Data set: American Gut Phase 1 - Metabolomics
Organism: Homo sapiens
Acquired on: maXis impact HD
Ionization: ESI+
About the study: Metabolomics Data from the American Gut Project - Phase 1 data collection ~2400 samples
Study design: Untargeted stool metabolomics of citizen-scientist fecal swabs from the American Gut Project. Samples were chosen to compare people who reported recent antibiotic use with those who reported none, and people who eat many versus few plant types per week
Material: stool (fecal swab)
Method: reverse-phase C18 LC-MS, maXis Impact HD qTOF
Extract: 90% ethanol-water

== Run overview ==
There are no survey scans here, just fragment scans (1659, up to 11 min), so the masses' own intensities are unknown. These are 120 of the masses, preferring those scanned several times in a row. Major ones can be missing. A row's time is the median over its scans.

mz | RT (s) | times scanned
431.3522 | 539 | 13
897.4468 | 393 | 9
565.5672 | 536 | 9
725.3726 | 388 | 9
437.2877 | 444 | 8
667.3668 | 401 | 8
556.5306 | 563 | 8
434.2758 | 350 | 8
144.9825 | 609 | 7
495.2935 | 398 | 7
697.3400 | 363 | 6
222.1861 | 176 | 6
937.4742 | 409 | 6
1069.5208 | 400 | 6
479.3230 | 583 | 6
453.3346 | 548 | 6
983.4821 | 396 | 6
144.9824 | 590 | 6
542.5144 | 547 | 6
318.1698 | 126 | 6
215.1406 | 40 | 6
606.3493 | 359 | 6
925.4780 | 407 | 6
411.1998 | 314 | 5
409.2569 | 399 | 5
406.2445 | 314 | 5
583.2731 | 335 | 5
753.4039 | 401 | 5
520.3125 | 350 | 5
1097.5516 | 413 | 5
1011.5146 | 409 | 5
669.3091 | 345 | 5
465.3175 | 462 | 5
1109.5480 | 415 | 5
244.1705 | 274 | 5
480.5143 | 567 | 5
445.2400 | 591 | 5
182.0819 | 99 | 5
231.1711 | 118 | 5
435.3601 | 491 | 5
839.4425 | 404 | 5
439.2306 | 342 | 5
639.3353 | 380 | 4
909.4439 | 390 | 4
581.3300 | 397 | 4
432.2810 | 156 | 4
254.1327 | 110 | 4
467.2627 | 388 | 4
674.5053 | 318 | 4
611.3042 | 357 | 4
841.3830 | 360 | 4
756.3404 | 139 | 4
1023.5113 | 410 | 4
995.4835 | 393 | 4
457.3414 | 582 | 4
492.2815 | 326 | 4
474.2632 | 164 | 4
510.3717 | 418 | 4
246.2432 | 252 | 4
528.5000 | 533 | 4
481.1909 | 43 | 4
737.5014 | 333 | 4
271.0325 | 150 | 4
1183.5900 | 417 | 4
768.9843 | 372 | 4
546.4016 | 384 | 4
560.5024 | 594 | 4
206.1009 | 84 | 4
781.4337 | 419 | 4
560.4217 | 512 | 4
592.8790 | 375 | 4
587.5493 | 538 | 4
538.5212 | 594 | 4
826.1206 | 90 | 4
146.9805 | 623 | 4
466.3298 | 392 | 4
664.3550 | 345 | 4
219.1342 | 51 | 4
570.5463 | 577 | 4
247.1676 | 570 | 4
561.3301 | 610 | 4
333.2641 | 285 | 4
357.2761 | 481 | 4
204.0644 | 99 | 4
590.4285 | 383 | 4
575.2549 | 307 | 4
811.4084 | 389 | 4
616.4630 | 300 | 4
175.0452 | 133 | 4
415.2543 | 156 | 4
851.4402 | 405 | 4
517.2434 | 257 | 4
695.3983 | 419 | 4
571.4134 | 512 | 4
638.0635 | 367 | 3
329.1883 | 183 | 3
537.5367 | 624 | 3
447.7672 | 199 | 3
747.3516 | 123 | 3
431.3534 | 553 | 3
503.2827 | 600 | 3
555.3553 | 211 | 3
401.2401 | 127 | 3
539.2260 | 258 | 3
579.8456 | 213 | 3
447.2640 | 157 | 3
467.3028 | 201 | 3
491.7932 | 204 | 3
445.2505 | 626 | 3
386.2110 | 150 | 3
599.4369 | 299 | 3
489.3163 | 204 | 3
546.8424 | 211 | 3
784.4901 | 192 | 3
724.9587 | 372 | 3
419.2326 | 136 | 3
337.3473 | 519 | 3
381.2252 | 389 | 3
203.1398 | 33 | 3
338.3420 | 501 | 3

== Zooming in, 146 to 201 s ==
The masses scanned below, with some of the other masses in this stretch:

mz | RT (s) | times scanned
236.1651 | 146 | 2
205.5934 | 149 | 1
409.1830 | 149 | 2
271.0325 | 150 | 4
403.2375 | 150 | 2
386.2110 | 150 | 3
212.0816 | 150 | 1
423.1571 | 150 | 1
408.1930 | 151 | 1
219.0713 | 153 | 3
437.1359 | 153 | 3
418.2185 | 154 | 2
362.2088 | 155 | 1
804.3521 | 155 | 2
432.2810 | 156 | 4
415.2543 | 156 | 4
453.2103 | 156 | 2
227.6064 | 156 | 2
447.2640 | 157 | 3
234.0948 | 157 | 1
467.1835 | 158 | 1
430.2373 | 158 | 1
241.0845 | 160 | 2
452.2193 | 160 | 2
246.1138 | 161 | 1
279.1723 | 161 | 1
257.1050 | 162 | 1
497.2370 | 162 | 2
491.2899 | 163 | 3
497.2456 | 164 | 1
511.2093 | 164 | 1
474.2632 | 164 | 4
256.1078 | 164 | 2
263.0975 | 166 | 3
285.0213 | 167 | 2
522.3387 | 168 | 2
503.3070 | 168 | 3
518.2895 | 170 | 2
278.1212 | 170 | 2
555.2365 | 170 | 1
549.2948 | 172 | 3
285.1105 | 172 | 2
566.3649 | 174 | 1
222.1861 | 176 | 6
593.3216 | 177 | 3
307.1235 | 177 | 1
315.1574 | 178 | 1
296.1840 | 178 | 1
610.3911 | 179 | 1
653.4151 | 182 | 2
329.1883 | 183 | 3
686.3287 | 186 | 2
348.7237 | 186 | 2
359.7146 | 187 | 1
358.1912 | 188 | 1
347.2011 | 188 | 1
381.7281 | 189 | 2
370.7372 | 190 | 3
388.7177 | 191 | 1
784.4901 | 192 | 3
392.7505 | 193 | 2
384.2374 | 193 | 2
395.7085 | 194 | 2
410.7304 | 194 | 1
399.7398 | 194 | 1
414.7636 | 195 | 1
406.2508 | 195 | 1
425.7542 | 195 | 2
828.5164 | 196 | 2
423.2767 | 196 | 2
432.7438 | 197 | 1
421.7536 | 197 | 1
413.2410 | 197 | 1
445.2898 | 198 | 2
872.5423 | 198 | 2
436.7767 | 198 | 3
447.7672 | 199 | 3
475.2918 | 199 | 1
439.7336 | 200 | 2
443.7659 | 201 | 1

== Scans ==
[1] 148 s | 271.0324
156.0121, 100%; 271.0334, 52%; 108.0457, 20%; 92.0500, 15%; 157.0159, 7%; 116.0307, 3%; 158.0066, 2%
Neutral formula C9H10N4O2S2 ([M+H]+); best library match sulfamethizole, SMILES Cc1nnc(NS(=O)(=O)c2ccc(N)cc2)s1.
Peak assignments: m/z 92.0500 C6H6N+ from *c1ccc(N)cc1; m/z 271.0334 precursor

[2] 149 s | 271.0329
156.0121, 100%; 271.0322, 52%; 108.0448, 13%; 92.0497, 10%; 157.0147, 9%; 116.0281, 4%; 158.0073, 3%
[M+H]+ of sulfamethizole (C9H10N4O2S2); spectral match. Cc1nnc(NS(=O)(=O)c2ccc(N)cc2)s1.
Peak assignments: m/z 92.0497 C6H6N+ from *c1ccc(N)cc1; m/z 108.0448 C6H6NO+; m/z 116.0281 C3H6N3S+; m/z 156.0121 C6H6NO2S+ from *S(=O)(=O)c1ccc(N)cc1; m/z 271.0322 precursor

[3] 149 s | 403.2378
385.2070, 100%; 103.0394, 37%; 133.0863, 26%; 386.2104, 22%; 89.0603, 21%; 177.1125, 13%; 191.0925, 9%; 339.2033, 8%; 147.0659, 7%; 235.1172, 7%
Reads as magnesium adduct ion (MgC14H36N4O6Na+).

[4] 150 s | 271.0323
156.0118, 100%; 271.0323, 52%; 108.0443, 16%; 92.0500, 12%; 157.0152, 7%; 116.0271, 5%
[M+H]+ of sulfamethizole (C9H10N4O2S2); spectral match. Cc1nnc(NS(=O)(=O)c2ccc(N)cc2)s1. (Benzene and substituted derivatives).
Peak assignments: m/z 92.0500 C6H6N+ from *c1ccc(N)cc1; m/z 108.0443 C6H6NO+; m/z 116.0271 C3H6N3S+; m/z 156.0118 C6H6NO2S+ from *S(=O)(=O)c1ccc(N)cc1; m/z 271.0323 precursor

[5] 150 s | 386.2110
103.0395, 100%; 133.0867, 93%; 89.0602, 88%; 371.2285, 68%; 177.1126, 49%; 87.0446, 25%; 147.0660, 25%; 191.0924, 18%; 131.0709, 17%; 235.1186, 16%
Reads as magnesium adduct ion (MgC13H34N2O9+).

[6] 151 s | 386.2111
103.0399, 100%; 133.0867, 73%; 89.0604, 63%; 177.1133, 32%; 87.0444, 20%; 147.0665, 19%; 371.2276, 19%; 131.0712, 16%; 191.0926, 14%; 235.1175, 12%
Reads as magnesium adduct ion (MgC13H34N2O9+).

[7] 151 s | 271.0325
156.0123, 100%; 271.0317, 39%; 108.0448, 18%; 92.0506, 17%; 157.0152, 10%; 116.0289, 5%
[M+H]+, C9H10N4O2S2, Cc1nnc(NS(=O)(=O)c2ccc(N)cc2)s1, sulfamethizole [level 2].
Peak assignments: m/z 108.0448 C6H6NO+; m/z 271.0317 precursor

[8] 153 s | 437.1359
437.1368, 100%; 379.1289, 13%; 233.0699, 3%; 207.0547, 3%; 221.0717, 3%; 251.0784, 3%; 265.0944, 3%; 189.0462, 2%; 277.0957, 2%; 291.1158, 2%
Reads as metal adduct ion.

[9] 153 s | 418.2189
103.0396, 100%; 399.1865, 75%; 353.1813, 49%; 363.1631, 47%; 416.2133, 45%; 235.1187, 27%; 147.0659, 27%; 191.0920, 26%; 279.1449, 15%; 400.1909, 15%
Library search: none. No formula scored well. Low-mass fragments fit 103.0396 C4H7O3+.

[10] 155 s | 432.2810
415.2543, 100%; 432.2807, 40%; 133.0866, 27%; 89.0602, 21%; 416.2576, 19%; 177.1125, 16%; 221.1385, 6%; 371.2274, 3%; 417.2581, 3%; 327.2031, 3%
Likely Nonaethylene glycol, OCCOCCOCCOCCOCCOCCOCCOCCOCCO (C18H38O10, [M+NH4]+). Likely class: Organooxygen compounds.
Peak assignments: m/z 89.0602 C4H9O2+ from *CCOCCO; m/z 177.1125 C8H17O4+ from *CCOCCOCCOCCO; m/z 221.1385 C10H21O5+ from *CCOCCOCCOCCOCCO; m/z 415.2543 C18H39O10+; m/z 432.2807 precursor
Possible structures for C18H38O10 [M+NH4]+ (probability): Nonaethylene glycol, OCCOCCOCCOCCOCCOCCOCCOCCOCCO 87%; none of these 13%

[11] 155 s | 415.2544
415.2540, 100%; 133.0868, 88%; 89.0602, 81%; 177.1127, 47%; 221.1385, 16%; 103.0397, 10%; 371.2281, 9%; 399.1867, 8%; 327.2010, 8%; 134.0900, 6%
Elutes with scan 10, and together they fit one molecule, C18H38O10, as [M+NH4]+ there and [M+H]+ here. Neutral formula C18H38O10 ([M+H]+); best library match Nonaethylene glycol, SMILES OCCOCCOCCOCCOCCOCCOCCOCCOCCO.
Peak assignments: m/z 89.0602 C4H9O2+ from *CCOCCO; m/z 177.1127 C8H17O4+ from *CCOCCOCCOCCO; m/z 221.1385 C10H21O5+ from *CCOCCOCCOCCOCCO; m/z 327.2010 C14H31O8+ from *OCCOCCOCCOCCOCCOCCOCCO; m/z 371.2281 C16H35O9+; m/z 415.2540 precursor

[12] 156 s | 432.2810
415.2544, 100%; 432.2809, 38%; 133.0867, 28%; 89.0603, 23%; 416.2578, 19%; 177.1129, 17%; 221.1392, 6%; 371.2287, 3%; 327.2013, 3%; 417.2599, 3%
Likely Nonaethylene glycol, OCCOCCOCCOCCOCCOCCOCCOCCOCCO (C18H38O10, [M+NH4]+). Likely class: Organooxygen compounds.
Peak assignments: m/z 89.0603 C4H9O2+ from *CCOCCO; m/z 177.1129 C8H17O4+ from *CCOCCOCCOCCO; m/z 221.1392 C10H21O5+ from *CCOCCOCCOCCOCCO; m/z 415.2544 C18H39O10+; m/z 432.2809 precursor
Possible structures for C18H38O10 [M+NH4]+ (probability): Nonaethylene glycol, OCCOCCOCCOCCOCCOCCOCCOCCOCCO 87%; none of these 13%

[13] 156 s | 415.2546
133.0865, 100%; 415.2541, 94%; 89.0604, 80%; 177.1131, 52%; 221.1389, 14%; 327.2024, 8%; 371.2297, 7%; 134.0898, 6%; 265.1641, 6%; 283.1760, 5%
Appears at about the same time as scan 10, and the two masses fit one molecule, C18H38O10, as [M+NH4]+ there and [M+H]+ here. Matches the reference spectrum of Nonaethylene glycol. Formula C18H38O10, ion [M+H]+, structure OCCOCCOCCOCCOCCOCCOCCOCCOCCO.
Peak assignments: m/z 89.0604 C4H9O2+ from *CCOCCO; m/z 221.1389 C10H21O5+ from *CCOCCOCCOCCOCCO; m/z 265.1641 C12H25O6+ from *CCOCCOCCOCCOCCOCCO; m/z 283.1760 C12H27O7+ from *OCCOCCOCCOCCOCCOCCO; m/z 327.2024 C14H31O8+ from *OCCOCCOCCOCCOCCOCCOCCO; m/z 415.2541 precursor

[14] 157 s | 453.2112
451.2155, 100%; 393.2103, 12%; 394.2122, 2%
Elutes with scan 10, and together they fit one molecule, C18H38O10, as [M+NH4]+ there and [M+K]+ here. The ion is then C18H38KO10+.

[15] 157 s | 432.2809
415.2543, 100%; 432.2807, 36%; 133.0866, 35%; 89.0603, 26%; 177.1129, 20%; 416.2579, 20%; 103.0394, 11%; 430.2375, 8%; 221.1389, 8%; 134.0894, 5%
Likely Nonaethylene glycol, OCCOCCOCCOCCOCCOCCOCCOCCOCCO (C18H38O10, [M+NH4]+).
Peak assignments: m/z 89.0603 C4H9O2+ from *CCOCCO; m/z 103.0394 C4H7O3+; m/z 177.1129 C8H17O4+ from *CCOCCOCCOCCO; m/z 221.1389 C10H21O5+ from *CCOCCOCCOCCOCCO; m/z 415.2543 C18H39O10+; m/z 432.2807 precursor
Possible structures for C18H38O10 [M+NH4]+ (probability): Nonaethylene glycol, OCCOCCOCCOCCOCCOCCOCCOCCOCCO 86%; none of these 14%

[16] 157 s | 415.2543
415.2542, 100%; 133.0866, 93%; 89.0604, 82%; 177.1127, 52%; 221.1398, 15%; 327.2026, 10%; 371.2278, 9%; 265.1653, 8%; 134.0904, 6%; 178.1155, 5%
Comes out with scan 10, and together they fit one molecule, C18H38O10, as [M+NH4]+ there and [M+H]+ here. Neutral formula C18H38O10 ([M+H]+); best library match Nonaethylene glycol, SMILES OCCOCCOCCOCCOCCOCCOCCOCCOCCO. Compound class: Organic oxygen compounds > Organooxygen compounds.
Peak assignments: m/z 89.0604 C4H9O2+ from *CCOCCO; m/z 177.1127 C8H17O4+ from *CCOCCOCCOCCO; m/z 265.1653 C12H25O6+ from *CCOCCOCCOCCOCCOCCO; m/z 327.2026 C14H31O8+ from *OCCOCCOCCOCCOCCOCCOCCO; m/z 371.2278 C16H35O9+; m/z 415.2542 precursor

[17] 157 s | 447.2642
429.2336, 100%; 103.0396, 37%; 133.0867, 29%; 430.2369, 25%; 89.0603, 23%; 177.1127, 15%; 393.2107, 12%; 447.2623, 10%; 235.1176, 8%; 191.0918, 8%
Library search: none. No formula scored well. Low-mass fragments fit 103.0396 C4H7O3+, 89.0603 C4H9O2+. Possible markers: 89.0603 (polyethylene glycol unit).

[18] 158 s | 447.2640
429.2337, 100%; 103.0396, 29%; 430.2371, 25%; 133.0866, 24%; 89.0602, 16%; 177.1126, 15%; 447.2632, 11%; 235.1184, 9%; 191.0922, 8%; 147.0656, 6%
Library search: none. No formula scored well. Low-mass fragments fit 103.0396 C4H7O3+, 89.0602 C4H9O2+. Possible markers: 89.0602 (polyethylene glycol unit).

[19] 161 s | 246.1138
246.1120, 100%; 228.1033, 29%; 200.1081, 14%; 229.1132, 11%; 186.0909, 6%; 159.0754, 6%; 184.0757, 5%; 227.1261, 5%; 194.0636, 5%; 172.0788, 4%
The ion is C14H16NO3+. This scan alone may not settle the call.

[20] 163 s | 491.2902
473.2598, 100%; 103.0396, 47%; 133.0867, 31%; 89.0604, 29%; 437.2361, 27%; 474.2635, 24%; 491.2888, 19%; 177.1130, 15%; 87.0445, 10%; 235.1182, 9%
Ion formula probably C28H44O5P+. The call may need more than this one scan.

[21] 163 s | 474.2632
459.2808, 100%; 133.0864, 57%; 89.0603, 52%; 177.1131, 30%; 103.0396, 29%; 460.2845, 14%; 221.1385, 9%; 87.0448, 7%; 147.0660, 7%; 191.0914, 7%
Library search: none. No formula scored well. Low-mass fragments fit 103.0396 C4H7O3+, 89.0603 C4H9O2+, 87.0448 C4H7O2+. Possible markers: 89.0603 (polyethylene glycol unit).

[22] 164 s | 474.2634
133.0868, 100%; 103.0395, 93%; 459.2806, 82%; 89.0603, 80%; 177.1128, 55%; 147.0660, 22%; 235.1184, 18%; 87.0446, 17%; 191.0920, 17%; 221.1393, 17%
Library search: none. No formula scored well. Low-mass fragments fit 103.0395 C4H7O3+, 89.0603 C4H9O2+, 87.0446 C4H7O2+. Possible markers: 89.0603 (polyethylene glycol unit).

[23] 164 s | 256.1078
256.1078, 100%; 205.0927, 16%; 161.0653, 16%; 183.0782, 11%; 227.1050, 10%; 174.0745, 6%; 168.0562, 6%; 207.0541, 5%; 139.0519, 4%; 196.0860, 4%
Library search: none. No formula scored well. Precursor loses C2H4O2 to 196.0860.

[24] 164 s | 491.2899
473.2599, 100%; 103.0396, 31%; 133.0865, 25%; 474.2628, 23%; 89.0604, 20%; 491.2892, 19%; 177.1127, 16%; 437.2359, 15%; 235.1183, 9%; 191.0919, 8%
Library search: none. No formula scored well. Low-mass fragments fit 103.0396 C4H7O3+, 89.0604 C4H9O2+. Possible markers: 89.0604 (polyethylene glycol unit).

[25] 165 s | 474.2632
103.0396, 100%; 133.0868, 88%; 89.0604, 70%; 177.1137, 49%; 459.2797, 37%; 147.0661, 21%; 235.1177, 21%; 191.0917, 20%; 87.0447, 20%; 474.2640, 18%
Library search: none. No formula scored well. Low-mass fragments fit 103.0396 C4H7O3+, 89.0604 C4H9O2+, 87.0447 C4H7O2+. Possible markers: 89.0604 (polyethylene glycol unit).

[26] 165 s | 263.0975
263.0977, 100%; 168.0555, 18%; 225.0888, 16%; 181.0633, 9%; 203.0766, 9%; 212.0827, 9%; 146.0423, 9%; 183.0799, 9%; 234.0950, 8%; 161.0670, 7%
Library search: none. No formula scored well. Precursor loses C2H4O2 to 203.0766.

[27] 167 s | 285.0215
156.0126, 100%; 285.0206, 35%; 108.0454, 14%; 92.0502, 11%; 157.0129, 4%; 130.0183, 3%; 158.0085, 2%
The ion is C10H10ClN4O2S+. This scan alone may not settle the call.

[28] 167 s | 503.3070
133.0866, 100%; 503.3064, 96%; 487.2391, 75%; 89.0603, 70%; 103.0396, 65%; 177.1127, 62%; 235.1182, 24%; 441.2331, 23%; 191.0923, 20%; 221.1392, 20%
The ion is C22H47O12+. Likely class: Organooxygen compounds.
Peak assignments: m/z 89.0603 C4H9O2+; m/z 103.0396 C4H7O3+; m/z 177.1127 C8H17O4+; m/z 221.1392 C10H21O5+; m/z 235.1182 C10H19O6+; m/z 441.2331 C19H37O11+; m/z 503.3064 precursor

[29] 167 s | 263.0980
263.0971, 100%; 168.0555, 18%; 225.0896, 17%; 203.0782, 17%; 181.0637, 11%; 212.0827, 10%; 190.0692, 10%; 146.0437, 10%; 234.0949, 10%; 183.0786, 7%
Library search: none. No formula scored well.

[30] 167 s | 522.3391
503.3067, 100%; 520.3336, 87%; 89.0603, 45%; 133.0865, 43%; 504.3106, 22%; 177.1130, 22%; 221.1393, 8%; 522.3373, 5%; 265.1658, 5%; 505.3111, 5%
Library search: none. No formula scored well. Low-mass fragments fit 89.0603 C4H9O2+. Possible markers: 89.0603 (polyethylene glycol unit).

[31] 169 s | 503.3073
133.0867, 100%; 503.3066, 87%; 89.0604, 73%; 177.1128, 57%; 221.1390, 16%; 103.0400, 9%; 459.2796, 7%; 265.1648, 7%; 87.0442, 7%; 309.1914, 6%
Level 2: undecaethylene glycol | C22H46O12 | [M+H]+ | OCCOCCOCCOCCOCCOCCOCCOCCOCCOCCOCCO. Class: Organooxygen compounds.
Peak assignments: m/z 87.0442 C4H7O2+; m/z 89.0604 C4H9O2+ from *CCOCCO; m/z 177.1128 C8H17O4+ from *CCOCCOCCOCCO; m/z 221.1390 C10H21O5+ from *CCOCCOCCOCCOCCO; m/z 265.1648 C12H25O6+ from *CCOCCOCCOCCOCCOCCO; m/z 503.3066 precursor

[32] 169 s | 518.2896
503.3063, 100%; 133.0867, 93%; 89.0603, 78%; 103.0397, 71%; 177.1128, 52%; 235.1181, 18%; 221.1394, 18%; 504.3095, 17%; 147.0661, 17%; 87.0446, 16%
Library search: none. No formula scored well. Low-mass fragments fit 103.0397 C4H7O3+, 89.0603 C4H9O2+, 87.0446 C4H7O2+. Possible markers: 89.0603 (polyethylene glycol unit).

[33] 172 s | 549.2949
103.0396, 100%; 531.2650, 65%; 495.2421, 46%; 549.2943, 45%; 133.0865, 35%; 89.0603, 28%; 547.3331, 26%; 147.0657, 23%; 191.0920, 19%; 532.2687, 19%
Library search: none. No formula scored well. Low-mass fragments fit 103.0396 C4H7O3+, 89.0603 C4H9O2+. Possible markers: 89.0603 (polyethylene glycol unit).

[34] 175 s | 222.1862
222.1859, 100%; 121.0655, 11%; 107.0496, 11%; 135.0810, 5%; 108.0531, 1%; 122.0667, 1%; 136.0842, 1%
The ion is C14H24NO+. Likely class: Benzene and substituted derivatives.
Peak assignments: m/z 107.0496 C7H7O+; m/z 121.0655 C8H9O+; m/z 135.0810 C9H11O+; m/z 222.1859 precursor

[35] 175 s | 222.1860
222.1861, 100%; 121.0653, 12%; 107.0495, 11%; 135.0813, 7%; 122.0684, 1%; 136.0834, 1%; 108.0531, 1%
The ion is C14H24NO+. Likely class: Benzene and substituted derivatives.
Peak assignments: m/z 107.0495 C7H7O+; m/z 121.0653 C8H9O+; m/z 222.1861 precursor

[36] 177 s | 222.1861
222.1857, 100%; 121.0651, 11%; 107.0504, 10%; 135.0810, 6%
The ion is C14H24NO+.
Peak assignments: m/z 121.0651 C8H9O+; m/z 135.0810 C9H11O+; m/z 222.1857 precursor

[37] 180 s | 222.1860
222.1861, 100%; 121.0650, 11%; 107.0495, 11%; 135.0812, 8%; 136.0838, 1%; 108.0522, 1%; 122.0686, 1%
The ion is C14H24NO+. Likely class: Benzene and substituted derivatives.
Peak assignments: m/z 107.0495 C7H7O+; m/z 121.0650 C8H9O+; m/z 135.0812 C9H11O+; m/z 222.1861 precursor

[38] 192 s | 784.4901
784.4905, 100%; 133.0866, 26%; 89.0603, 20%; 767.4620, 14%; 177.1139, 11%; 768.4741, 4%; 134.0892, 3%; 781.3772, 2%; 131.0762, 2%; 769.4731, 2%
The ion is C34H74NO18+. Likely class: Organooxygen compounds.
Peak assignments: m/z 89.0603 C4H9O2+; m/z 177.1139 C11H15NO+•; m/z 767.4620 C34H71O18+; m/z 784.4905 precursor

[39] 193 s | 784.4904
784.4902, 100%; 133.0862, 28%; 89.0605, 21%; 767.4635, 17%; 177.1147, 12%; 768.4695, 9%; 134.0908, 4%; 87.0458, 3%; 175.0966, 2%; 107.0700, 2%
The ion is C34H74NO18+. Likely class: Organooxygen compounds.
Peak assignments: m/z 89.0605 C4H9O2+; m/z 107.0700 C4H11O3+; m/z 175.0966 C8H15O4+; m/z 177.1147 C11H15NO+•; m/z 767.4635 C34H71O18+; m/z 784.4902 precursor

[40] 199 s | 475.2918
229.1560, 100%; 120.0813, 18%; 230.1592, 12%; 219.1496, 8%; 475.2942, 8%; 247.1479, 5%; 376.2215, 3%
The ion is C25H39N4O5+.
Peak assignments: m/z 120.0813 C8H10N+; m/z 219.1496 C13H19N2O+; m/z 229.1560 C14H19N3+•; m/z 247.1479 C19H19+; m/z 475.2942 precursor

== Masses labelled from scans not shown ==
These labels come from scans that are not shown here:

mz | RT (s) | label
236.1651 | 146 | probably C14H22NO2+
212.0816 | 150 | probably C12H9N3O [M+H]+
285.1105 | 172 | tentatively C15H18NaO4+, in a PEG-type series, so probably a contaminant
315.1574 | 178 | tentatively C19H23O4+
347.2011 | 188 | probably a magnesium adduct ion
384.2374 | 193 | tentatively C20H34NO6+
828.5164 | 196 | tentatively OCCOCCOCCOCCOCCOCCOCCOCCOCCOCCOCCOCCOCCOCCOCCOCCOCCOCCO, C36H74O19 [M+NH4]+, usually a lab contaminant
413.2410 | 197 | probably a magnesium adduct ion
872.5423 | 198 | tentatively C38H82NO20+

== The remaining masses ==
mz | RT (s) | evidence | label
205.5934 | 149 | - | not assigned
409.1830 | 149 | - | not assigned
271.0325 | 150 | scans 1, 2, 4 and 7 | putatively sulfamethizole, C9H10N4O2S2 [M+H]+, often an added standard
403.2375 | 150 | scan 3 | probably a magnesium adduct ion
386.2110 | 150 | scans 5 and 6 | probably a magnesium adduct ion, in a PEG-type series, so probably a contaminant
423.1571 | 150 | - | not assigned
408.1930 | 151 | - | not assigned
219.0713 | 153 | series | probably a PEG-type polymer or detergent, in a series 44.026 Da apart in neutral mass
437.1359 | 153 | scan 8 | probably a metal adduct ion
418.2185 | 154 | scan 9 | not assigned
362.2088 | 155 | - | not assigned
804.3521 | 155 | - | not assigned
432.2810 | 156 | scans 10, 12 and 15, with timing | probably [M+NH4]+ of the molecule that gives 415.2543 (putatively Nonaethylene glycol), usually a lab contaminant
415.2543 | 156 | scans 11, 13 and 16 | putatively Nonaethylene glycol, C18H38O10 [M+H]+, usually a lab contaminant
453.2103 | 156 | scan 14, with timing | probably [M+K]+ of the molecule that gives 415.2543 (putatively Nonaethylene glycol), usually a lab contaminant
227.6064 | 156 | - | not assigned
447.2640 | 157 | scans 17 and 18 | not assigned
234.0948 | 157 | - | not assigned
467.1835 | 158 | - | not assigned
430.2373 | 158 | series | probably a PEG-type polymer or detergent, in a series 44.026 Da apart in neutral mass
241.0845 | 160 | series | probably a PEG-type polymer or detergent, in a series 44.026 Da apart in neutral mass
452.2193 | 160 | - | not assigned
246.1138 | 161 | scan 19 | probably C14H16NO3+
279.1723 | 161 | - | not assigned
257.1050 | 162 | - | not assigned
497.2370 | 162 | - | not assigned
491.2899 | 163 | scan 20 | tentatively C28H44O5P+
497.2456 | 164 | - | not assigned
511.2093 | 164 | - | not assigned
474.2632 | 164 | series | probably a PEG-type polymer or detergent, in a series 44.026 Da apart in neutral mass
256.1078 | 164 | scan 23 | not assigned
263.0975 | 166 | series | probably a PEG-type polymer or detergent, in a series 44.026 Da apart in neutral mass
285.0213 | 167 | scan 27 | probably C10H10ClN4O2S+
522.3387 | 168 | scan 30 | not assigned
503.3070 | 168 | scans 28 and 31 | putatively undecaethylene glycol, C22H46O12 [M+H]+, usually a lab contaminant
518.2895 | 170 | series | probably a PEG-type polymer or detergent, in a series 44.026 Da apart in neutral mass
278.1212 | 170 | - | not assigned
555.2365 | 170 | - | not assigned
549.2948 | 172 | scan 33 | not assigned
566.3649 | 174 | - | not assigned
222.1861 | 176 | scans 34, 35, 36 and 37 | C14H24NO+
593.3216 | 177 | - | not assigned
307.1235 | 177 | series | probably a PEG-type polymer or detergent, in a series 44.026 Da apart in neutral mass
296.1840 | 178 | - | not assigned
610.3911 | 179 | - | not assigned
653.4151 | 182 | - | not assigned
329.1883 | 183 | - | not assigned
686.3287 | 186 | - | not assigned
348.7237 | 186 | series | probably a PEG-type polymer or detergent, in a series 44.026 Da apart in neutral mass
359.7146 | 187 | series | probably a PEG-type polymer or detergent, in a series 44.026 Da apart in neutral mass
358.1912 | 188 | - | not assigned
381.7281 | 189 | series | probably a PEG-type polymer or detergent, in a series 44.026 Da apart in neutral mass
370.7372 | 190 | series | probably a PEG-type polymer or detergent, in a series 44.026 Da apart in neutral mass
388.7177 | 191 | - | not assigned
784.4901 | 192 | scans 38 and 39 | C34H74NO18+
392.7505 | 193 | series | probably a PEG-type polymer or detergent, in a series 44.026 Da apart in neutral mass
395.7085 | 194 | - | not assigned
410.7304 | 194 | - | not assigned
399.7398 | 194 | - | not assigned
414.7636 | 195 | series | probably a PEG-type polymer or detergent, in a series 44.026 Da apart in neutral mass
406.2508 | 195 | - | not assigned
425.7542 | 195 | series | probably a PEG-type polymer or detergent, in a series 44.026 Da apart in neutral mass
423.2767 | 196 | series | probably a PEG-type polymer or detergent, in a series 44.026 Da apart in neutral mass
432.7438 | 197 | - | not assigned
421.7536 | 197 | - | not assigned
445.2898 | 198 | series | probably a PEG-type polymer or detergent, in a series 44.026 Da apart in neutral mass
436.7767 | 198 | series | probably a PEG-type polymer or detergent, in a series 44.026 Da apart in neutral mass
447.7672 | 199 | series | probably a PEG-type polymer or detergent, in a series 44.026 Da apart in neutral mass
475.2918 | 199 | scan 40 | C25H39N4O5+
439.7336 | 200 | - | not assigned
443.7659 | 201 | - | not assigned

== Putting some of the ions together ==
- At 156 s, 3 masses probably come from one molecule, putatively Nonaethylene glycol (C18H38O10), usually a lab contaminant: 415.2543 [M+H]+, 432.2810 [M+NH4]+ and 453.2103 [M+K]+.